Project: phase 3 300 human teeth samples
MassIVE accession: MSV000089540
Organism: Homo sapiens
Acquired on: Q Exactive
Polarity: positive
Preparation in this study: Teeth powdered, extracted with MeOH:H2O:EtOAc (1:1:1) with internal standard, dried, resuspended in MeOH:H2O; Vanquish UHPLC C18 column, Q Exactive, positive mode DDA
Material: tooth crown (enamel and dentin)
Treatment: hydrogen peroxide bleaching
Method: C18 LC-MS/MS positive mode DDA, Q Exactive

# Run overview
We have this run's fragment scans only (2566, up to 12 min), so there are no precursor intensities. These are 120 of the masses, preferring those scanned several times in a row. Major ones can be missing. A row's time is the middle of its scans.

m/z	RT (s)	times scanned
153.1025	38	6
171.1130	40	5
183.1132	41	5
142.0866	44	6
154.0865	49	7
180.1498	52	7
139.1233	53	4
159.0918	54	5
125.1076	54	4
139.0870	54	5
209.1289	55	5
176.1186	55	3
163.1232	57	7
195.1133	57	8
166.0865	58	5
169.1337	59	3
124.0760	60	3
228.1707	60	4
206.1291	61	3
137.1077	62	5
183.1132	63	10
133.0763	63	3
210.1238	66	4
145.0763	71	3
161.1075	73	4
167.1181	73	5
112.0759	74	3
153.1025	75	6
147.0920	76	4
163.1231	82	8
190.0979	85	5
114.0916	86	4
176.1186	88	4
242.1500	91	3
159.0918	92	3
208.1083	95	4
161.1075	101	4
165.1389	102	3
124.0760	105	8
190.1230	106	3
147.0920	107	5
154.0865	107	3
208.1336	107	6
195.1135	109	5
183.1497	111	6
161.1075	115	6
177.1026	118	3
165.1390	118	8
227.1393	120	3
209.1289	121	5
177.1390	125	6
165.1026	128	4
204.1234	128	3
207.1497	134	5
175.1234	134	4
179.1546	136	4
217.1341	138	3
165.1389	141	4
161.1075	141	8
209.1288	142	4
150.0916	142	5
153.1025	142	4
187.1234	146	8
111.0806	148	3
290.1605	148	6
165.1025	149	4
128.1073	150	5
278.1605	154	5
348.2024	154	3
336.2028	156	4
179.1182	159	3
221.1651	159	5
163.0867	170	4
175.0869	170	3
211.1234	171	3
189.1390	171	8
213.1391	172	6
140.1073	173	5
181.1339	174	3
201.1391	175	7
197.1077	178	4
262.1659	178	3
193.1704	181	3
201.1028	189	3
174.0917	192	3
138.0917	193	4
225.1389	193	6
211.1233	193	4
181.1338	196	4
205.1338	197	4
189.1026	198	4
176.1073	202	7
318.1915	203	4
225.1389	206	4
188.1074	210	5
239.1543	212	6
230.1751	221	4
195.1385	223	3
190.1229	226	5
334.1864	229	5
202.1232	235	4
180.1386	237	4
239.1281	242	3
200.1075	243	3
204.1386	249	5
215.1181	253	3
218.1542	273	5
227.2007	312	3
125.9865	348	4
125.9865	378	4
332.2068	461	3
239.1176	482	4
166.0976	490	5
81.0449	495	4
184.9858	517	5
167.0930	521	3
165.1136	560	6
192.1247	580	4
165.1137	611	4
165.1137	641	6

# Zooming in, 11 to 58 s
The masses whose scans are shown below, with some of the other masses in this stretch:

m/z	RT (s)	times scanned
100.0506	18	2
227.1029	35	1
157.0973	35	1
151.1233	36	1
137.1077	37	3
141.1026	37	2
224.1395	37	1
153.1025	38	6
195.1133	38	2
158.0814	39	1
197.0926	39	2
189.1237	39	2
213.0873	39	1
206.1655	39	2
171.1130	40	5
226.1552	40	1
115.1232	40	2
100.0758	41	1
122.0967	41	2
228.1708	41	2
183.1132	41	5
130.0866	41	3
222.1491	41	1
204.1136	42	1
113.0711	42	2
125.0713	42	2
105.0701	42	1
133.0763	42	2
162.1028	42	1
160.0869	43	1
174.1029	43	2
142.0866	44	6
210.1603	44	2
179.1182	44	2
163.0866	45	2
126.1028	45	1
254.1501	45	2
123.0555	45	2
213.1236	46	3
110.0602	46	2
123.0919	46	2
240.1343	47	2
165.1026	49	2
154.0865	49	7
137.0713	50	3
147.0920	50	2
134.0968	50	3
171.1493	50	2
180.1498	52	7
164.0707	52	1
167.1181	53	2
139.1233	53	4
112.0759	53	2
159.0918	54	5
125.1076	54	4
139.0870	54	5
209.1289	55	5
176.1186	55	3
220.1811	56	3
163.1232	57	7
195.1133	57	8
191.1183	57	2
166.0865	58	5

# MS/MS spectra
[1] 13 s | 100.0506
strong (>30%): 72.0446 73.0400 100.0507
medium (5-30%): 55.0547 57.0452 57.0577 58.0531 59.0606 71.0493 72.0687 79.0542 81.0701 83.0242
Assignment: C3H6N3O+; most likely C3H5N3O as [M+H]+. No structure assigned. (p = 0.97).
Peak formulas, by exact mass: 100.0507: precursor; 83.0242: C3H3N2O+ (loss of NH3); 73.0400: C2H5N2O+ (loss of HCN); 57.0452: C2H5N2+ (loss of HNCO)

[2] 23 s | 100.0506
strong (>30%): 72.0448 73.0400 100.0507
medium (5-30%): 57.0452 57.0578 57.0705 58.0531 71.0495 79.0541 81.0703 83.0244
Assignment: C3H6N3O+; most likely C3H5N3O as [M+H]+. No structure assigned. (p = 0.97).
Peak formulas, by exact mass: 100.0507: precursor; 83.0244: C3H3N2O+ (loss of NH3); 73.0400: C2H5N2O+ (loss of HCN); 57.0452: C2H5N2+ (loss of HNCO)

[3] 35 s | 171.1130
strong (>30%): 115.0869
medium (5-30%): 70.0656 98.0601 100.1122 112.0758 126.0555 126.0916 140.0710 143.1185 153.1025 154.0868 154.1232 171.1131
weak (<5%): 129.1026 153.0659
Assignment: Ion formula C8H15N2O2+; adduct and structure open. (p = 1.00).
Peak formulas, by exact mass: 171.1131: precursor; 154.0868: C8H12NO2+ (loss of NH3); 153.1025: C8H13N2O+ (loss of H2O); 143.1185: C7H15N2O+ (loss of CO); 140.0710: C7H10NO2+ (loss of CH5N); 129.1026: C6H13N2O+ (loss of C2H2O); 126.0916: C7H12NO+ (loss of CH3NO); 126.0555: C6H8NO2+ (loss of C2H7N); 115.0869: C5H11N2O+ (loss of C3H4O); 112.0758: C6H10NO+ (loss of C2H5NO); 100.1122: C6H14N+ (loss of C2HNO2); 98.0601: C5H8NO+ (loss of C3H7NO); 70.0656: C4H8N+

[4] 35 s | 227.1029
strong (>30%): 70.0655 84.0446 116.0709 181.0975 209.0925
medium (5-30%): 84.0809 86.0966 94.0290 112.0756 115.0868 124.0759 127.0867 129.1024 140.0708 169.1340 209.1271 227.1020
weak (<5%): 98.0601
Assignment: C10H15N2O4+; most likely C10H14N2O4 as [M+H]+. No structure assigned. (p = 0.98). Likely class: Carboxylic acids and derivatives.
Peak formulas, by exact mass: 227.1020: precursor; 209.0925: C10H13N2O3+ (loss of H2O); 181.0975: C9H13N2O2+ (loss of CH2O2); 140.0708: C7H10NO2+ (loss of C3H5NO2); 129.1024: C6H13N2O+ (loss of C4H2O3); 127.0867: C6H11N2O+; 124.0759: C7H10NO+; 116.0709: C5H10NO2+; 115.0868: C5H11N2O+; 112.0756: C6H10NO+; 98.0601: C5H8NO+; 94.0290: C5H4NO+; 86.0966: C5H12N+; 84.0809: C5H10N+; 84.0446: C4H6NO+; 70.0655: C4H8N+

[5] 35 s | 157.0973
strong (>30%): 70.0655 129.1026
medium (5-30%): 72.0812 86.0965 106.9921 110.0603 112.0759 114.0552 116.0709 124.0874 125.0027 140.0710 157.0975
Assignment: Ion formula C7H13N2O2+; adduct and structure open. (p = 1.00).
Peak formulas, by exact mass: 157.0975: precursor; 140.0710: C7H10NO2+ (loss of NH3); 129.1026: C6H13N2O+ (loss of CO); 116.0709: C5H10NO2+ (loss of C2H3N); 114.0552: C5H8NO2+ (loss of C2H5N); 112.0759: C6H10NO+ (loss of CH3NO); 110.0603: C6H8NO+ (loss of CH5NO); 86.0965: C5H12N+ (loss of C2HNO2); 72.0812: C4H10N+ (loss of C3H3NO2); 70.0655: C4H8N+ (loss of C3H5NO2)

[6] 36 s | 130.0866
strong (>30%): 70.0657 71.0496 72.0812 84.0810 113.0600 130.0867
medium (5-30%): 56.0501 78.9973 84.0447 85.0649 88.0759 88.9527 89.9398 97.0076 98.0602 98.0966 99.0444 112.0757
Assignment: Ion formula C6H12NO2+; adduct and structure open. (p = 1.00).
Peak formulas, by exact mass: 130.0867: precursor; 113.0600: C6H9O2+ (loss of NH3); 112.0757: C6H10NO+ (loss of H2O); 99.0444: C5H7O2+ (loss of CH5N); 98.0602: C5H8NO+ (loss of CH4O); 88.0759: C4H10NO+ (loss of C2H2O); 85.0649: C5H9O+ (loss of CH3NO); 84.0810: C5H10N+ (loss of CH2O2); 84.0447: C4H6NO+ (loss of C2H6O); 72.0812: C4H10N+ (loss of C2H2O2); 71.0496: C4H7O+ (loss of C2H5NO); 70.0657: C4H8N+ (loss of C2H4O2); 56.0501: C3H6N+ (loss of C3H6O2)

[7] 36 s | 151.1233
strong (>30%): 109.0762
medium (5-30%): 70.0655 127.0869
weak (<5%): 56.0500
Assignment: Ion formula C9H15N2+; adduct and structure open. (p = 0.98).
Peak formulas, by exact mass: 109.0762: C6H9N2+ (loss of C3H6); 70.0655: C4H8N+ (loss of C5H7N); 56.0500: C3H6N+ (loss of C6H9N)

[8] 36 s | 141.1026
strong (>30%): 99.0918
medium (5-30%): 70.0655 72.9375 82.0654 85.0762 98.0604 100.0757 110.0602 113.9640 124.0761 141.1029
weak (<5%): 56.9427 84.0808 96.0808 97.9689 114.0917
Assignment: Ion formula C7H13N2O+; adduct and structure open. (p = 0.99).
Peak formulas, by exact mass: 141.1029: precursor; 124.0761: C7H10NO+ (loss of NH3); 114.0917: C6H12NO+ (loss of HCN); 110.0602: C6H8NO+ (loss of CH5N); 100.0757: C5H10NO+ (loss of C2H3N); 99.0918: C5H11N2+ (loss of C2H2O); 98.0604: C5H8NO+ (loss of C2H5N); 96.0808: C6H10N+ (loss of CH3NO); 85.0762: C4H9N2+ (loss of C3H4O); 84.0808: C5H10N+ (loss of C2H3NO); 82.0654: C5H8N+ (loss of C2H5NO); 70.0655: C4H8N+ (loss of C3H5NO)

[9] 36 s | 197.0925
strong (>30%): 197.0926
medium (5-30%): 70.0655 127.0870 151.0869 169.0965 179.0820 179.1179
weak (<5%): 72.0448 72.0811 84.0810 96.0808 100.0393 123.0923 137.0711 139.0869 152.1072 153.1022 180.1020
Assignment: Ion formula C9H13N2O3+; adduct and structure open. (p = 0.99).
Peak formulas, by exact mass: 197.0926: precursor; 179.0820: C9H11N2O2+ (loss of H2O); 169.0965: C8H13N2O2+ (loss of CO); 153.1022: C8H13N2O+ (loss of CO2); 151.0869: C8H11N2O+ (loss of CH2O2); 139.0869: C7H11N2O+ (loss of C2H2O2); 137.0711: C7H9N2O+ (loss of C2H4O2); 127.0870: C6H11N2O+ (loss of C3H2O2); 123.0923: C7H11N2+ (loss of C2H2O3); 100.0393: C4H6NO2+ (loss of C5H7NO); 96.0808: C6H10N+; 84.0810: C5H10N+; 72.0811: C4H10N+; 72.0448: C3H6NO+; 70.0655: C4H8N+

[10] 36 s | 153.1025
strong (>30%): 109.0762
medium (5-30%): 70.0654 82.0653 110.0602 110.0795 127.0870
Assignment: Ion formula C8H13N2O+; adduct and structure open. (p = 0.99).
Peak formulas, by exact mass: 127.0870: C6H11N2O+ (loss of C2H2); 110.0602: C6H8NO+ (loss of C2H5N); 109.0762: C6H9N2+ (loss of C2H4O); 82.0653: C5H8N+ (loss of C3H5NO); 70.0654: C4H8N+ (loss of C4H5NO)

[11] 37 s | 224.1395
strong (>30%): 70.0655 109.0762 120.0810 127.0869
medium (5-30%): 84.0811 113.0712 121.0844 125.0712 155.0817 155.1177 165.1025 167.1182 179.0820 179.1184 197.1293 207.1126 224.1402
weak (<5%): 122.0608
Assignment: Tentative composition C11H18N3O2+. (p = 0.63).
Peak formulas, by exact mass: 224.1402: precursor; 207.1126: C11H15N2O2+ (loss of NH3); 197.1293: C10H17N2O2+ (loss of HCN); 179.1184: C10H15N2O+ (loss of CH3NO); 179.0820: C9H11N2O2+ (loss of C2H7N); 167.1182: C9H15N2O+ (loss of C2H3NO); 165.1025: C9H13N2O+ (loss of C2H5NO); 155.1177: C8H15N2O+ (loss of C3H3NO); 155.0817: C7H11N2O2+ (loss of C4H7N); 127.0869: C6H11N2O+ (loss of C5H7NO); 125.0712: C6H9N2O+ (loss of C5H9NO); 122.0608: C7H8NO+; 120.0810: C8H10N+; 113.0712: C5H9N2O+; 109.0762: C6H9N2+; 84.0811: C5H10N+; 70.0655: C4H8N+

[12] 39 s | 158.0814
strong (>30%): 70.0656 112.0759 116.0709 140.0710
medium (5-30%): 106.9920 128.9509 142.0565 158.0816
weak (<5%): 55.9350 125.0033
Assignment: C7H12NO3+; most likely C7H11NO3 as [M+H]+. No structure assigned. (p = 0.95).
Peak formulas, by exact mass: 158.0816: precursor; 140.0710: C7H10NO2+ (loss of H2O); 116.0709: C5H10NO2+ (loss of C2H2O); 112.0759: C6H10NO+ (loss of CH2O2); 70.0656: C4H8N+ (loss of C3H4O3)
Possible structures for C7H11NO3 [M+H]+ (probability): N-acetylproline, CC(=O)N1CCCC1C(=O)O (44%); other (56%)

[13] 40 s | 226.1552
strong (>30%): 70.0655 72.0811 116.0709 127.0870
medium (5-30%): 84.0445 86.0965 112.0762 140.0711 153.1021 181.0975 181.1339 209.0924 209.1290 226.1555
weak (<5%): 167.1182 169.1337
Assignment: Ion formula C11H20N3O2+; adduct and structure open. (p = 0.97).
Peak formulas, by exact mass: 226.1555: precursor; 209.1290: C11H17N2O2+ (loss of NH3); 181.1339: C10H17N2O+ (loss of CH3NO); 181.0975: C9H13N2O2+ (loss of C2H7N); 169.1337: C9H17N2O+ (loss of C2H3NO); 167.1182: C9H15N2O+ (loss of C2H5NO); 153.1021: C8H13N2O+ (loss of C3H7NO); 140.0711: C7H10NO2+ (loss of C4H10N2); 127.0870: C6H11N2O+ (loss of C5H9NO); 116.0709: C5H10NO2+; 112.0762: C6H10NO+; 86.0965: C5H12N+; 84.0445: C4H6NO+; 72.0811: C4H10N+; 70.0655: C4H8N+

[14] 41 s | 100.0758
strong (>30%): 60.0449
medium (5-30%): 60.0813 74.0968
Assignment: Ion formula C5H10NO+; adduct and structure open. (p = 0.97).
Peak formulas, by exact mass: 60.0449: C2H6NO+ (loss of C3H4)

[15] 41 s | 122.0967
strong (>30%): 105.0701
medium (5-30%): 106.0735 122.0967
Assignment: Ion formula C8H12N+; adduct and structure open. (p = 1.00).
Peak formulas, by exact mass: 122.0967: precursor; 105.0701: C8H9+ (loss of NH3)

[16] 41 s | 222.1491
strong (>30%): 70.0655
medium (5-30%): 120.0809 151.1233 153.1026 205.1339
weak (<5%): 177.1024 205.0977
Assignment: Ion formula C13H20NO2+; adduct and structure open. (p = 0.99).
Peak formulas, by exact mass: 120.0809: C8H10N+; 70.0655: C4H8N+

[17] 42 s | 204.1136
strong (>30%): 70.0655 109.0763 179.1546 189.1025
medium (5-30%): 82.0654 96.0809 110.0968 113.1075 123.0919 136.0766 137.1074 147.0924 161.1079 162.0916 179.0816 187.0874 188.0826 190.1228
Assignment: Tentative composition C11H14N3O+. This ion alone may not settle the call. (p = 0.84).
Peak formulas, by exact mass: 188.0826: C10H10N3O+ (loss of CH4); 187.0874: C11H11N2O+ (loss of NH3); 162.0916: C10H12NO+ (loss of CH2N2); 161.1079: C10H13N2+ (loss of HNCO); 147.0924: C9H11N2+ (loss of C2H3NO); 137.1074: C8H13N2+ (loss of C3HNO); 136.0766: C8H10NO+ (loss of C3H4N2); 123.0919: C7H11N2+ (loss of C4H3NO); 110.0968: C7H12N+ (loss of C4H2N2O); 109.0763: C6H9N2+ (loss of C5H5NO); 96.0809: C6H10N+; 82.0654: C5H8N+; 70.0655: C4H8N+

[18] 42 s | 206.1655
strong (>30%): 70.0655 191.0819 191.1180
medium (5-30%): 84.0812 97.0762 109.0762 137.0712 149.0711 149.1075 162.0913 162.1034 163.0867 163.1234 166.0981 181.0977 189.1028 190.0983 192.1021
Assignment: Ion formula C12H20N3+; adduct and structure open. A better scan would help confirm this. Much of the strong signal is not assigned to this ion.

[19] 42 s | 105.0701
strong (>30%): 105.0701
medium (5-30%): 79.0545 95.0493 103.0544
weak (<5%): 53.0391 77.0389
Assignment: Ion formula C8H9+; adduct and structure open.

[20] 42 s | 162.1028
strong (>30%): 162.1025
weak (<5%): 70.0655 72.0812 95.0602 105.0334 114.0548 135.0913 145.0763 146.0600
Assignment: Ion formula C9H12N3+; adduct and structure open.

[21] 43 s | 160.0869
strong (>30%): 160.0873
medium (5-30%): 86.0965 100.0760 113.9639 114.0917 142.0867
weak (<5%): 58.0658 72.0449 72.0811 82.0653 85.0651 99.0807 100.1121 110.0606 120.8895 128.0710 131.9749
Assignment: Ion formula C9H10N3+; adduct and structure open. A better scan would help confirm this.

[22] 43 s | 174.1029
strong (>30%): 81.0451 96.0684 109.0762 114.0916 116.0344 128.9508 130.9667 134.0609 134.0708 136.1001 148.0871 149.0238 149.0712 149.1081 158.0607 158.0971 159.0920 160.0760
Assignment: Tentative composition C10H12N3+. This ion alone may not settle the call. Much of the strong signal is not assigned to this ion.

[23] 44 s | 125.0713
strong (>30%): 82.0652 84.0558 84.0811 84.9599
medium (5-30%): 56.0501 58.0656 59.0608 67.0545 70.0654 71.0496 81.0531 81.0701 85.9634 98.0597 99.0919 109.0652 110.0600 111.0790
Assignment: Tentative composition C6H9N2O+. A better scan would help confirm this.

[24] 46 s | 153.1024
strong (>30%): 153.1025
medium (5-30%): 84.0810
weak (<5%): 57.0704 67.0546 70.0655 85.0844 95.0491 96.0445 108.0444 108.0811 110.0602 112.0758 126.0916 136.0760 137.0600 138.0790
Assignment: Ion formula C8H13N2O+; adduct and structure open. (p = 1.00).
Peak formulas, by exact mass: 153.1025: precursor; 138.0790: C7H10N2O+•; 136.0760: C8H10NO+ (loss of NH3); 126.0916: C7H12NO+ (loss of HCN); 112.0758: C6H10NO+ (loss of C2H3N); 110.0602: C6H8NO+ (loss of C2H5N); 108.0811: C7H10N+ (loss of CH3NO); 108.0444: C6H6NO+ (loss of C2H7N); 96.0445: C5H6NO+ (loss of C3H7N); 95.0491: C6H7O+ (loss of C2H6N2); 84.0810: C5H10N+ (loss of C3H3NO); 70.0655: C4H8N+ (loss of C4H5NO); 67.0546: C5H7+ (loss of C3H6N2O); 57.0704: C4H9+ (loss of C4H4N2O)

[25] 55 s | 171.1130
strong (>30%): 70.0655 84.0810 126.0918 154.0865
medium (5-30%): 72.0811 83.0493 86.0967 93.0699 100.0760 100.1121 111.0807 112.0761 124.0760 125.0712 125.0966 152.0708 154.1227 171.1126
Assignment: Ion formula C8H15N2O2+; adduct and structure open. (p = 1.00).
Peak formulas, by exact mass: 171.1126: precursor; 154.0865: C8H12NO2+ (loss of NH3); 126.0918: C7H12NO+ (loss of CH3NO); 125.0712: C6H9N2O+ (loss of C2H6O); 124.0760: C7H10NO+ (loss of CH5NO); 112.0761: C6H10NO+ (loss of C2H5NO); 111.0807: C7H11O+ (loss of CH4N2O); 100.1121: C6H14N+ (loss of C2HNO2); 100.0760: C5H10NO+ (loss of C3H5NO); 93.0699: C7H9+ (loss of CH6N2O2); 86.0967: C5H12N+ (loss of C3H3NO2); 84.0810: C5H10N+ (loss of C3H5NO2); 83.0493: C5H7O+ (loss of C3H8N2O); 72.0811: C4H10N+ (loss of C4H5NO2); 70.0655: C4H8N+

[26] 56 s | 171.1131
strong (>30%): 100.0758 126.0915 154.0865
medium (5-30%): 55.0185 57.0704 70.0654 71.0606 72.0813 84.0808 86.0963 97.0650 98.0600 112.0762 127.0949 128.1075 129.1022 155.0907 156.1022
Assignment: Ion formula C8H15N2O2+; adduct and structure open. (p = 1.00).
Peak formulas, by exact mass: 154.0865: C8H12NO2+ (loss of NH3); 129.1022: C6H13N2O+ (loss of C2H2O); 128.1075: C7H14NO+ (loss of HNCO); 126.0915: C7H12NO+ (loss of CH3NO); 112.0762: C6H10NO+ (loss of C2H5NO); 100.0758: C5H10NO+ (loss of C3H5NO); 98.0600: C5H8NO+ (loss of C3H7NO); 97.0650: C6H9O+ (loss of C2H6N2O); 86.0963: C5H12N+ (loss of C3H3NO2); 84.0808: C5H10N+ (loss of C3H5NO2); 72.0813: C4H10N+ (loss of C4H5NO2); 71.0606: C3H7N2+; 70.0654: C4H8N+; 57.0704: C4H9+; 55.0185: C3H3O+

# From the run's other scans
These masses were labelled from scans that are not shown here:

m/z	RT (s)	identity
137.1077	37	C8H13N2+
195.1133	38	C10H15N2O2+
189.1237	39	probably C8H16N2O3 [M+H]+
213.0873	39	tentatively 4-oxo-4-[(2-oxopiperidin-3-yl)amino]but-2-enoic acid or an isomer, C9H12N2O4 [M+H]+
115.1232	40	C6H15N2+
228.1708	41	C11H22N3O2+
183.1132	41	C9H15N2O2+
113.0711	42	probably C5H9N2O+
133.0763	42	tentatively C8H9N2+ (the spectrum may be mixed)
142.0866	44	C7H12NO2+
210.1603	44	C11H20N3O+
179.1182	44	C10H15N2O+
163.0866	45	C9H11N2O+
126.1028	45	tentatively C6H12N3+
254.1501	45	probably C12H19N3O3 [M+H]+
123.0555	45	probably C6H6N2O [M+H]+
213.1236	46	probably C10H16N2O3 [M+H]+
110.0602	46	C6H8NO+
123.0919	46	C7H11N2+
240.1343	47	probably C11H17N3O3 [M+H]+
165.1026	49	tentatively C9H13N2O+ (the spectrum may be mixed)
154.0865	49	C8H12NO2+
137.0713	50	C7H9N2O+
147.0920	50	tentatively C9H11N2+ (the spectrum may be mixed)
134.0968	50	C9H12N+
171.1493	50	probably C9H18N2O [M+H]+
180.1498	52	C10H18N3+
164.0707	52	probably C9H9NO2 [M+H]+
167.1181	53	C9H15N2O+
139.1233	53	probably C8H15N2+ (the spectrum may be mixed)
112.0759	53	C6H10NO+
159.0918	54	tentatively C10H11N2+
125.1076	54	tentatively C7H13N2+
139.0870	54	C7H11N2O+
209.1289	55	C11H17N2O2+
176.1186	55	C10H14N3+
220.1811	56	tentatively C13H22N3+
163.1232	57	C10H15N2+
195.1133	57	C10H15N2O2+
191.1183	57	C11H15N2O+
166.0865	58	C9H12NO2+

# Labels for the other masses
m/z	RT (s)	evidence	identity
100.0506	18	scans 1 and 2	probably C3H5N3O [M+H]+
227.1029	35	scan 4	probably C10H14N2O4 [M+H]+
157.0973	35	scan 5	C7H13N2O2+
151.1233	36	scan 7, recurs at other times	C9H15N2+ (perhaps background, or a peak's tail)
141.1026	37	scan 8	C7H13N2O+
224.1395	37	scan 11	tentatively C11H18N3O2+
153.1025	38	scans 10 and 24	C8H13N2O+
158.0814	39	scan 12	probably C7H11NO3 [M+H]+
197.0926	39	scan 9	C9H13N2O3+
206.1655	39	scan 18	probably C12H20N3+ (the spectrum may be mixed)
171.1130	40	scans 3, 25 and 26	C8H15N2O2+
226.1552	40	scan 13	C11H20N3O2+
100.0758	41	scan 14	C5H10NO+
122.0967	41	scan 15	C8H12N+
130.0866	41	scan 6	C6H12NO2+
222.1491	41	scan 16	C13H20NO2+
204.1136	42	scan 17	tentatively C11H14N3O+
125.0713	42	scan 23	tentatively C6H9N2O+
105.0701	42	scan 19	probably C8H9+
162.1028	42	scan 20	probably C9H12N3+
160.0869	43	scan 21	probably C9H10N3+
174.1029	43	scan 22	tentatively C10H12N3+ (the spectrum may be mixed)